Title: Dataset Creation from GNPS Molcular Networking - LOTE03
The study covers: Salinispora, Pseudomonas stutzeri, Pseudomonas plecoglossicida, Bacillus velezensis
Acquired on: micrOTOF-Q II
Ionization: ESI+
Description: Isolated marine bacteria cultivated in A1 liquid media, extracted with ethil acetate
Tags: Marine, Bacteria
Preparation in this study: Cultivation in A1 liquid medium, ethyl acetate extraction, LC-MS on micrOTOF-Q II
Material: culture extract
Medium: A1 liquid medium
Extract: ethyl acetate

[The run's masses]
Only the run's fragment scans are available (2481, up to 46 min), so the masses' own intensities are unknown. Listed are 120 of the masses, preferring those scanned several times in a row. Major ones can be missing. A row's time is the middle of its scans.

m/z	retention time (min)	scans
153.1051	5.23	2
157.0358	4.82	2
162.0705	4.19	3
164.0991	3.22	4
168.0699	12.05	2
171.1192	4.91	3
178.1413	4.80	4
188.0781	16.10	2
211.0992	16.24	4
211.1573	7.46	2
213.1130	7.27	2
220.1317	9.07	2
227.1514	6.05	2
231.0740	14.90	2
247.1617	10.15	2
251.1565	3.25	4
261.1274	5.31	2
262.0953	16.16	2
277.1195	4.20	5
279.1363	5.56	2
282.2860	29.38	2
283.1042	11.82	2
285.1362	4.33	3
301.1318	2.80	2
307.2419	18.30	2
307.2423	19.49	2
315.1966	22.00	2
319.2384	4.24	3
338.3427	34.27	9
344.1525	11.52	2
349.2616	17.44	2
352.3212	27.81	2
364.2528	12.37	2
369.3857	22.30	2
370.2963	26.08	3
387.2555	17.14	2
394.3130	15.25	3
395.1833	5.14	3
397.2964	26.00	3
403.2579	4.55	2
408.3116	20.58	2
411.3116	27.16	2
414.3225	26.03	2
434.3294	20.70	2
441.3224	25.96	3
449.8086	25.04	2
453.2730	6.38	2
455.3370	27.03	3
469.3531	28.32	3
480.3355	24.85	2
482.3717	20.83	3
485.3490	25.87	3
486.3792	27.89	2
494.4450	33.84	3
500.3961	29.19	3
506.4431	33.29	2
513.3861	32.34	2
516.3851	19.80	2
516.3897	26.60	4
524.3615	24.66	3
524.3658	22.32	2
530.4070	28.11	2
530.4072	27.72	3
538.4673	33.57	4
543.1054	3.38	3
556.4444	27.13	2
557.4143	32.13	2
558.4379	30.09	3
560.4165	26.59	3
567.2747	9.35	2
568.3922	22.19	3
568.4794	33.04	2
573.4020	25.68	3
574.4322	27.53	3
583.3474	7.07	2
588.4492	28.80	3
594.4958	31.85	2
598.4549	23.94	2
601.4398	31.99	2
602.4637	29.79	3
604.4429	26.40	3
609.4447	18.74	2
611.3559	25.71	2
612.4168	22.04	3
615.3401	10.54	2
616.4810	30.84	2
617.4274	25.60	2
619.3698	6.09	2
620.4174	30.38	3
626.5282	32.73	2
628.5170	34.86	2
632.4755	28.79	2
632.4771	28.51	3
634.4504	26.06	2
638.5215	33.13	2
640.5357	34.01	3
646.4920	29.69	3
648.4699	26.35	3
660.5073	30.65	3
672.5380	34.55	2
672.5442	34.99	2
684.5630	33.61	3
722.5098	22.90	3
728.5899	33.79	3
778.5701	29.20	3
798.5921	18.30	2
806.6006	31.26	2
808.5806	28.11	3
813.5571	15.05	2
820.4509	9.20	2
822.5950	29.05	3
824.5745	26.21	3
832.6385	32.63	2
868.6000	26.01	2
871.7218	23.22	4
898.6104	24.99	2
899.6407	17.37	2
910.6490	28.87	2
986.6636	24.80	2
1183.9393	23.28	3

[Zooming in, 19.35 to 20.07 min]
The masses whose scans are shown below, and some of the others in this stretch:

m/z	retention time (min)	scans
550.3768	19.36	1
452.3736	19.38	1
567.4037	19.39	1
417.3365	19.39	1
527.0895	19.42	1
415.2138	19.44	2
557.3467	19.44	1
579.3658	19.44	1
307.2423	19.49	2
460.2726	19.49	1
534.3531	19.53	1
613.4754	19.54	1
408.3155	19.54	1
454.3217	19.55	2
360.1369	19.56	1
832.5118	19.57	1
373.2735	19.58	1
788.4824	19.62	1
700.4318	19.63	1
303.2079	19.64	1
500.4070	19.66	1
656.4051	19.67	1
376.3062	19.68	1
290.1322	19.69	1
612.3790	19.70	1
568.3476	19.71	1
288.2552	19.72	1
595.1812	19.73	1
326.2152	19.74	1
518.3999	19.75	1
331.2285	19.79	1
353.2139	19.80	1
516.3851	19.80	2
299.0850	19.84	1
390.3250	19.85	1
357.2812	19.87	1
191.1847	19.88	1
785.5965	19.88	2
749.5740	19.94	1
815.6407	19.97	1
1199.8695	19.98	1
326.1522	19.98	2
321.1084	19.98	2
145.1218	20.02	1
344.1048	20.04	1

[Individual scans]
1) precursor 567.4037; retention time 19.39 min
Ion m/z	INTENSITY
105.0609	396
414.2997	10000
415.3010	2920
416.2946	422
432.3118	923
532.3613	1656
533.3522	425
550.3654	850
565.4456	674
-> Best ion formula, uncertain: C31H55N2O7+.
Peak formulas, by exact mass:
- 432.3118 = C26H42NO4+
- 532.3613 = C31H50NO6+ (loss of H2O + NH3)

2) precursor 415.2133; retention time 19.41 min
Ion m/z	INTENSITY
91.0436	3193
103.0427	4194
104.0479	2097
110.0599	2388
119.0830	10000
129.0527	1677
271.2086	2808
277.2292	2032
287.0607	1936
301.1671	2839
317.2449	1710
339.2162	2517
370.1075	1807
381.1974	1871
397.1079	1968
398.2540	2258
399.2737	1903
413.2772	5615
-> Ion formula C24H31O6+; adduct and structure open. This scan alone may not settle the call. Much of the strong signal is not assigned to this ion.

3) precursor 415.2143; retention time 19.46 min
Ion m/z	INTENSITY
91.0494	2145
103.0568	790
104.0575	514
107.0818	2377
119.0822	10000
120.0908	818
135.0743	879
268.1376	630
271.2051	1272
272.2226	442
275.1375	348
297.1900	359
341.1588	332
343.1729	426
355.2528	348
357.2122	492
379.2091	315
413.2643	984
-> Ion formula C24H31O6+; adduct and structure open. Much of the strong signal is not assigned to this ion.

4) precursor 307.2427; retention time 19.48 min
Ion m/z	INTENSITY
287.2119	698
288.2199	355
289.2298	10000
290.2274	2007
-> Best ion formula, uncertain: C16H36O3P+.

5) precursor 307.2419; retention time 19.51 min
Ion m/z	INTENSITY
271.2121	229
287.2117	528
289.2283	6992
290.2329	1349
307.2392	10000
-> Best ion formula, uncertain: C16H36O3P+.

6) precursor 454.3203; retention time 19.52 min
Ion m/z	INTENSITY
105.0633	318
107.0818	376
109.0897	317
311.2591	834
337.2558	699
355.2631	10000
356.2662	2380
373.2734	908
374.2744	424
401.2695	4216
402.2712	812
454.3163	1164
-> Ion C25H44NO6+, likely [M+NH4]+ of C25H40O6; structure open.
Peak formulas, by exact mass:
- 311.2591 = C19H35O3+
- 355.2631 = C24H35O2+
- 373.2734 = C24H37O3+
- 401.2695 = C25H37O4+ (loss of 2 H2O + NH3)
- 454.3163 = C25H44NO6+ (precursor)
Candidates for C25H40O6 [M+NH4]+, with the chance of each:
- CC(CCC(=O)O)C1CCC2C3C(O)CC4CC(OC=O)CCC4(C)C3CC(O)C12C (in silico) 8%
- CC(CC(C(=O)O)C(=O)O)C1CCC2C3CCC4CC(O)CCC4(C)C3CC(O)C12C 6%
- not listed 86%

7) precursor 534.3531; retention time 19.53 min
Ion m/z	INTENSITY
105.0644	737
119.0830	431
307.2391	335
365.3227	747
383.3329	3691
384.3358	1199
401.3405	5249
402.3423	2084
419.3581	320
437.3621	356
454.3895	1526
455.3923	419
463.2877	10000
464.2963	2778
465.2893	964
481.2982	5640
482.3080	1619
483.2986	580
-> Ion formula C27H52NO7S+; adduct and structure open. Likely class: Steroids and steroid derivatives.
Peak formulas, by exact mass:
- 365.3227 = C24H45S+
- 383.3329 = C24H47OS+
- 454.3895 = C27H52NO4+ (loss of SO3)
- 463.2877 = C27H43O4S+
- 481.2982 = C27H45O5S+ (loss of 2 H2O + NH3)

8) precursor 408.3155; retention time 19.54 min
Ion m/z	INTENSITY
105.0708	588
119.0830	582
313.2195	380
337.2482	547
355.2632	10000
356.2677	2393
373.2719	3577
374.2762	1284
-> Ion C24H42NO4+, likely [M+NH4]+ of C24H38O4; structure open. Likely class: Steroids and steroid derivatives.
Peak formulas, by exact mass:
- 105.0708 = C8H9+
- 355.2632 = C24H35O2+ (loss of 2 H2O + NH3)
- 373.2719 = C24H37O3+ (loss of H2O + NH3)

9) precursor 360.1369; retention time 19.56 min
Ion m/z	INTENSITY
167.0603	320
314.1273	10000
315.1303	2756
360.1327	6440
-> Tentatively O=C(NC(Cc1ccccc1)C(=O)O)c1nccc2c1[nH]c1ccccc12 (C21H17N3O3, [M+H]+). Likely class: Carboxylic acids and derivatives.
Peak formulas, by exact mass:
- 314.1273 = C20H16N3O+ (loss of CH2O2)
- 360.1327 = C21H18N3O3+ (precursor)
Candidates for C21H17N3O3 [M+H]+, with the chance of each:
- O=C(NC(Cc1ccccc1)C(=O)O)c1nccc2c1[nH]c1ccccc12 65%
- O=C(NC(Cc1ccccc1)C(=O)O)c1cc2c(cn1)[nH]c1ccccc12 4%
- not listed 31%

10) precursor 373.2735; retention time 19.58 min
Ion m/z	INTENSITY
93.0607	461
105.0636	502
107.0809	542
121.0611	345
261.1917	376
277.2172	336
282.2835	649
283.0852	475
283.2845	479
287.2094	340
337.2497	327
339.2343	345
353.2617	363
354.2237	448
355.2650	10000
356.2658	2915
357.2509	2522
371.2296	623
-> Ion C24H37O3+, likely [M+H]+ of C24H36O3; structure open.
Peak formulas, by exact mass:
- 355.2650 = C24H35O2+ (loss of H2O)

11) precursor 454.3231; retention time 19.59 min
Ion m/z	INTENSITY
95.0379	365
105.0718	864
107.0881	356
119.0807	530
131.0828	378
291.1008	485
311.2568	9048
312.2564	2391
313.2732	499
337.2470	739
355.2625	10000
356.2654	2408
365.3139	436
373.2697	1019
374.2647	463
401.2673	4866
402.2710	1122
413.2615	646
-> Best ion formula, uncertain: C25H44NO6+. Likely class: Steroids and steroid derivatives. This scan alone may not settle the call.
Peak formulas, by exact mass:
- 105.0718 = C8H9+
- 311.2568 = C19H35O3+
- 312.2564 = C18H34NO3+
- 313.2732 = C19H37O3+
- 355.2625 = C24H35O2+
- 401.2673 = C25H37O4+ (loss of 2 H2O + NH3)

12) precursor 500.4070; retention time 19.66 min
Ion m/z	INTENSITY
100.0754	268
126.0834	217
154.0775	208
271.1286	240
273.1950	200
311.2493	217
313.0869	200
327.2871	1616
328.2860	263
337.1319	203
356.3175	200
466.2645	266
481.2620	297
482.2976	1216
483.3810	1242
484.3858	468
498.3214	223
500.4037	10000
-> Mass differences fit NH3 to 483.3810.

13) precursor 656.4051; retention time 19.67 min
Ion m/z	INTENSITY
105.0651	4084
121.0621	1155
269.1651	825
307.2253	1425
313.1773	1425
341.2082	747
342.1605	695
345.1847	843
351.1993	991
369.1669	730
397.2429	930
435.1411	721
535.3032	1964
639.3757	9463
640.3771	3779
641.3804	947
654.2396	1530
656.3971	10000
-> Ranked ion formulas (unconfirmed): C40H54N3O5+, score 0.12; C41H52F2N3O2+, score 0.09. Mass differences fit NH3 to 639.3757.

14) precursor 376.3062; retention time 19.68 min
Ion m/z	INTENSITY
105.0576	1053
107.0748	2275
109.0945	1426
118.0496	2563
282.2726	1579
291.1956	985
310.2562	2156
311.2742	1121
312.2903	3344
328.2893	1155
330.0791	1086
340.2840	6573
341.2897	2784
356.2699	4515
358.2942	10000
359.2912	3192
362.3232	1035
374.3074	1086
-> Mass differences fit H2O to 358.2942, 2 H2O to 340.2840, CH2O2 + H2O to 312.2903. Small ions: 118.0496 C4H8NO3+.

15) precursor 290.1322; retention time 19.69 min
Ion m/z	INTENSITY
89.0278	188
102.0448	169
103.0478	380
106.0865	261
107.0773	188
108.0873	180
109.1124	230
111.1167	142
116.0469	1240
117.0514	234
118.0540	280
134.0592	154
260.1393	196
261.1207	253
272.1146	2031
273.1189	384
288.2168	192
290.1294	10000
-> Small ions: 111.1167 C8H15+, 106.0865 C4H12NO2+.

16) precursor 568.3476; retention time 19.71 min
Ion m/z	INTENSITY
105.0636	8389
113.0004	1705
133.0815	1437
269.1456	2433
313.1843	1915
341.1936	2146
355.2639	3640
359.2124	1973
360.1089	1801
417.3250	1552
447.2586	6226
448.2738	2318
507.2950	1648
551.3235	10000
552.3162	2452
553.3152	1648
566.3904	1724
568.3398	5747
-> Mass differences fit NH3 to 551.3235.

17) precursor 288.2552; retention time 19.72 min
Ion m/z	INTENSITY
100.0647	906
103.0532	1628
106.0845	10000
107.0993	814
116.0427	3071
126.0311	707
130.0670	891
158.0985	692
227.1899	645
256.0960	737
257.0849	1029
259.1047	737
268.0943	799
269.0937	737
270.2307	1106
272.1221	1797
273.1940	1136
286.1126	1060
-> [M+H]+ of C16H33NO3; a weak lead is Lauryl diethanolamide, CCCCCCCCCCCC(=O)N(CCO)CCO or something close to it. Likely class: Fatty Acyls. This scan alone may not settle the call.
Peak formulas, by exact mass:
- 103.0532 = C8H7+
- 106.0845 = C4H12NO2+
Candidates for C16H33NO3 [M+H]+, with the chance of each:
- Lauryl diethanolamide, CCCCCCCCCCCC(=O)N(CCO)CCO 31%
- N-(1,3-dihydroxybutan-2-yl)dodecanamide, CCCCCCCCCCCC(=O)NC(CO)C(C)O 3%
- not listed 66%

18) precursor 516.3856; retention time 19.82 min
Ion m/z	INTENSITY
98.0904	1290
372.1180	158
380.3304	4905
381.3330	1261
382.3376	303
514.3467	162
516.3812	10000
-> Best ion formula, uncertain: C35H50NO2+. Likely class: Steroids and steroid derivatives.
Peak formulas, by exact mass:
- 380.3304 = C27H42N+
- 516.3812 = C35H50NO2+ (precursor)
Candidates for C35H49NO2 [M+H]+, with the chance of each:
- CC1CCC2C(C)C3C(CC4C5CC=C6CC(OC(=O)Cc7ccccc7)CCC6(C)C5CCC43C)N2C1 (in silico) 8%
- CC1CCC2C(C)C3CCC4C(CC5C4CC=C4CC(OC(=O)Cc6ccccc6)CCC45C)C3CN2C1 (in silico) 6%
- not listed 86%

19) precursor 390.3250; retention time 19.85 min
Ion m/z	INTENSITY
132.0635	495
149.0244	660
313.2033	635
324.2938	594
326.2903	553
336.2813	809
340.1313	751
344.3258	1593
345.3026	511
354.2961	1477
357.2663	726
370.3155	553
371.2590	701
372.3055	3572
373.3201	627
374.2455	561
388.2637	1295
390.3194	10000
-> Mass differences fit HF to 370.3155, CH3NO to 345.3026.

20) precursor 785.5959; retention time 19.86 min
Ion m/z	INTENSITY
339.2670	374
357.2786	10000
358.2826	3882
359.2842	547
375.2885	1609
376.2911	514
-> Ion formula C48H81O8+; adduct and structure open. Likely class: Steroids and steroid derivatives.
Peak formulas, by exact mass:
- 357.2786 = C24H37O2+
- 375.2885 = C24H39O3+

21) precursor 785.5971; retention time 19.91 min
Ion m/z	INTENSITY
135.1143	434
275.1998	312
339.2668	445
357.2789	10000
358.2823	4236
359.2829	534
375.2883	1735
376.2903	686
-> Ion formula C48H81O8+; adduct and structure open. Likely class: Steroids and steroid derivatives.
Peak formulas, by exact mass:
- 339.2668 = C24H35O+
- 357.2789 = C24H37O2+
- 375.2883 = C24H39O3+

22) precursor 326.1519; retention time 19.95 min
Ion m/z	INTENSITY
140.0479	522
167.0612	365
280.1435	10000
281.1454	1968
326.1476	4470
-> Ion C18H20N3O3+, likely [M+H]+ of C18H19N3O3; structure open.
Peak formulas, by exact mass:
- 140.0479 = C10H6N+
- 280.1435 = C17H18N3O+ (loss of CH2O2)
- 326.1476 = C18H20N3O3+ (precursor)
Candidates for C18H19N3O3 [M+H]+, with the chance of each:
- CC(C)CC(NC(=O)c1cc2c(cn1)[nH]c1ccccc12)C(=O)O 9%
- CCC(C)C(NC(=O)c1cc2c(cn1)[nH]c1ccccc12)C(=O)O 5%
- not listed 86%

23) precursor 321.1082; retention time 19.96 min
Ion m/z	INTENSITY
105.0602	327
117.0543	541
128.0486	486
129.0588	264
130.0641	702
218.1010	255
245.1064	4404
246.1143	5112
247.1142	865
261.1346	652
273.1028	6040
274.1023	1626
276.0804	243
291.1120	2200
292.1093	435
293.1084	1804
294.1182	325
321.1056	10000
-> Mass differences fit CH4S to 273.1028. Small ions: 117.0543 C5H9O3+.

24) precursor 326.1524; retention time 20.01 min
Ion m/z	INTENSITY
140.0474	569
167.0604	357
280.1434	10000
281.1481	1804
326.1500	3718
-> Ion C18H20N3O3+, likely [M+H]+ of C18H19N3O3; structure open.
Peak formulas, by exact mass:
- 280.1434 = C17H18N3O+ (loss of CH2O2)
- 326.1500 = C18H20N3O3+ (precursor)
Candidates for C18H19N3O3 [M+H]+, with the chance of each:
- CC(C)CC(NC(=O)c1cc2c(cn1)[nH]c1ccccc12)C(=O)O 9%
- CCC(C)C(NC(=O)c1cc2c(cn1)[nH]c1ccccc12)C(=O)O 5%
- not listed 86%

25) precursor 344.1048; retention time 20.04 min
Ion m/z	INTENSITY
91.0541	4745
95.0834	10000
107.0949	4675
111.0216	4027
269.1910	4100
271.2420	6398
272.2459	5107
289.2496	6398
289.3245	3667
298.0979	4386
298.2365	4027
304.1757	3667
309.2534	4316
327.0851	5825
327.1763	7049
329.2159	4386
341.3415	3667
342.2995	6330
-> Mass differences fit CH2O2 to 298.0979.

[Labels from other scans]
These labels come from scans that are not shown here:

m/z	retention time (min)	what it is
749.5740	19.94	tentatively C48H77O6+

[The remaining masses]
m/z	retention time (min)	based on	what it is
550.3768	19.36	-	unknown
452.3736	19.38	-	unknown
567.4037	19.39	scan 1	tentatively C31H55N2O7+
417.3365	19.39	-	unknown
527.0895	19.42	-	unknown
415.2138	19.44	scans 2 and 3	probably C24H31O6+ (the spectrum may be mixed)
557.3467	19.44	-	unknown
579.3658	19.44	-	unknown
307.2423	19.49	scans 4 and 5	tentatively C16H36O3P+
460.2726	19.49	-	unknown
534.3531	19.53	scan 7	C27H52NO7S+
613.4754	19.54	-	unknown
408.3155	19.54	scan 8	probably C24H38O4 [M+NH4]+
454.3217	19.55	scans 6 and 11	probably C25H40O6 [M+NH4]+
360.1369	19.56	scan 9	tentatively O=C(NC(Cc1ccccc1)C(=O)O)c1nccc2c1[nH]c1ccccc12, C21H17N3O3 [M+H]+
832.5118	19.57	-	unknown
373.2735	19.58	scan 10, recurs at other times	probably C24H36O3 [M+H]+ (perhaps background, or a peak's tail)
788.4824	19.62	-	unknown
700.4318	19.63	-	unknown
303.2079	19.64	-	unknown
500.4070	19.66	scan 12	unknown
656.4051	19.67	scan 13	unknown
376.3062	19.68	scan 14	unknown
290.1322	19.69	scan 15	unknown
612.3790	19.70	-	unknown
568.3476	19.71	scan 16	unknown
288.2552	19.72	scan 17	tentatively Lauryl diethanolamide or an isomer, C16H33NO3 [M+H]+, usually a lab contaminant
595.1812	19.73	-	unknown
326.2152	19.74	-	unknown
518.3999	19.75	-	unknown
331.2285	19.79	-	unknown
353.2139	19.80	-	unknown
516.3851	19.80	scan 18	tentatively C35H50NO2+
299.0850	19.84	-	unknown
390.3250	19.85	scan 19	unknown
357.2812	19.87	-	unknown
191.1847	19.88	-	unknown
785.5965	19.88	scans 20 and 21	C48H81O8+
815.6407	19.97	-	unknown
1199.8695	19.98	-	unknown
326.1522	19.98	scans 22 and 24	probably C18H19N3O3 [M+H]+
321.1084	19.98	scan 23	unknown
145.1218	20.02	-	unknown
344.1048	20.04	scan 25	unknown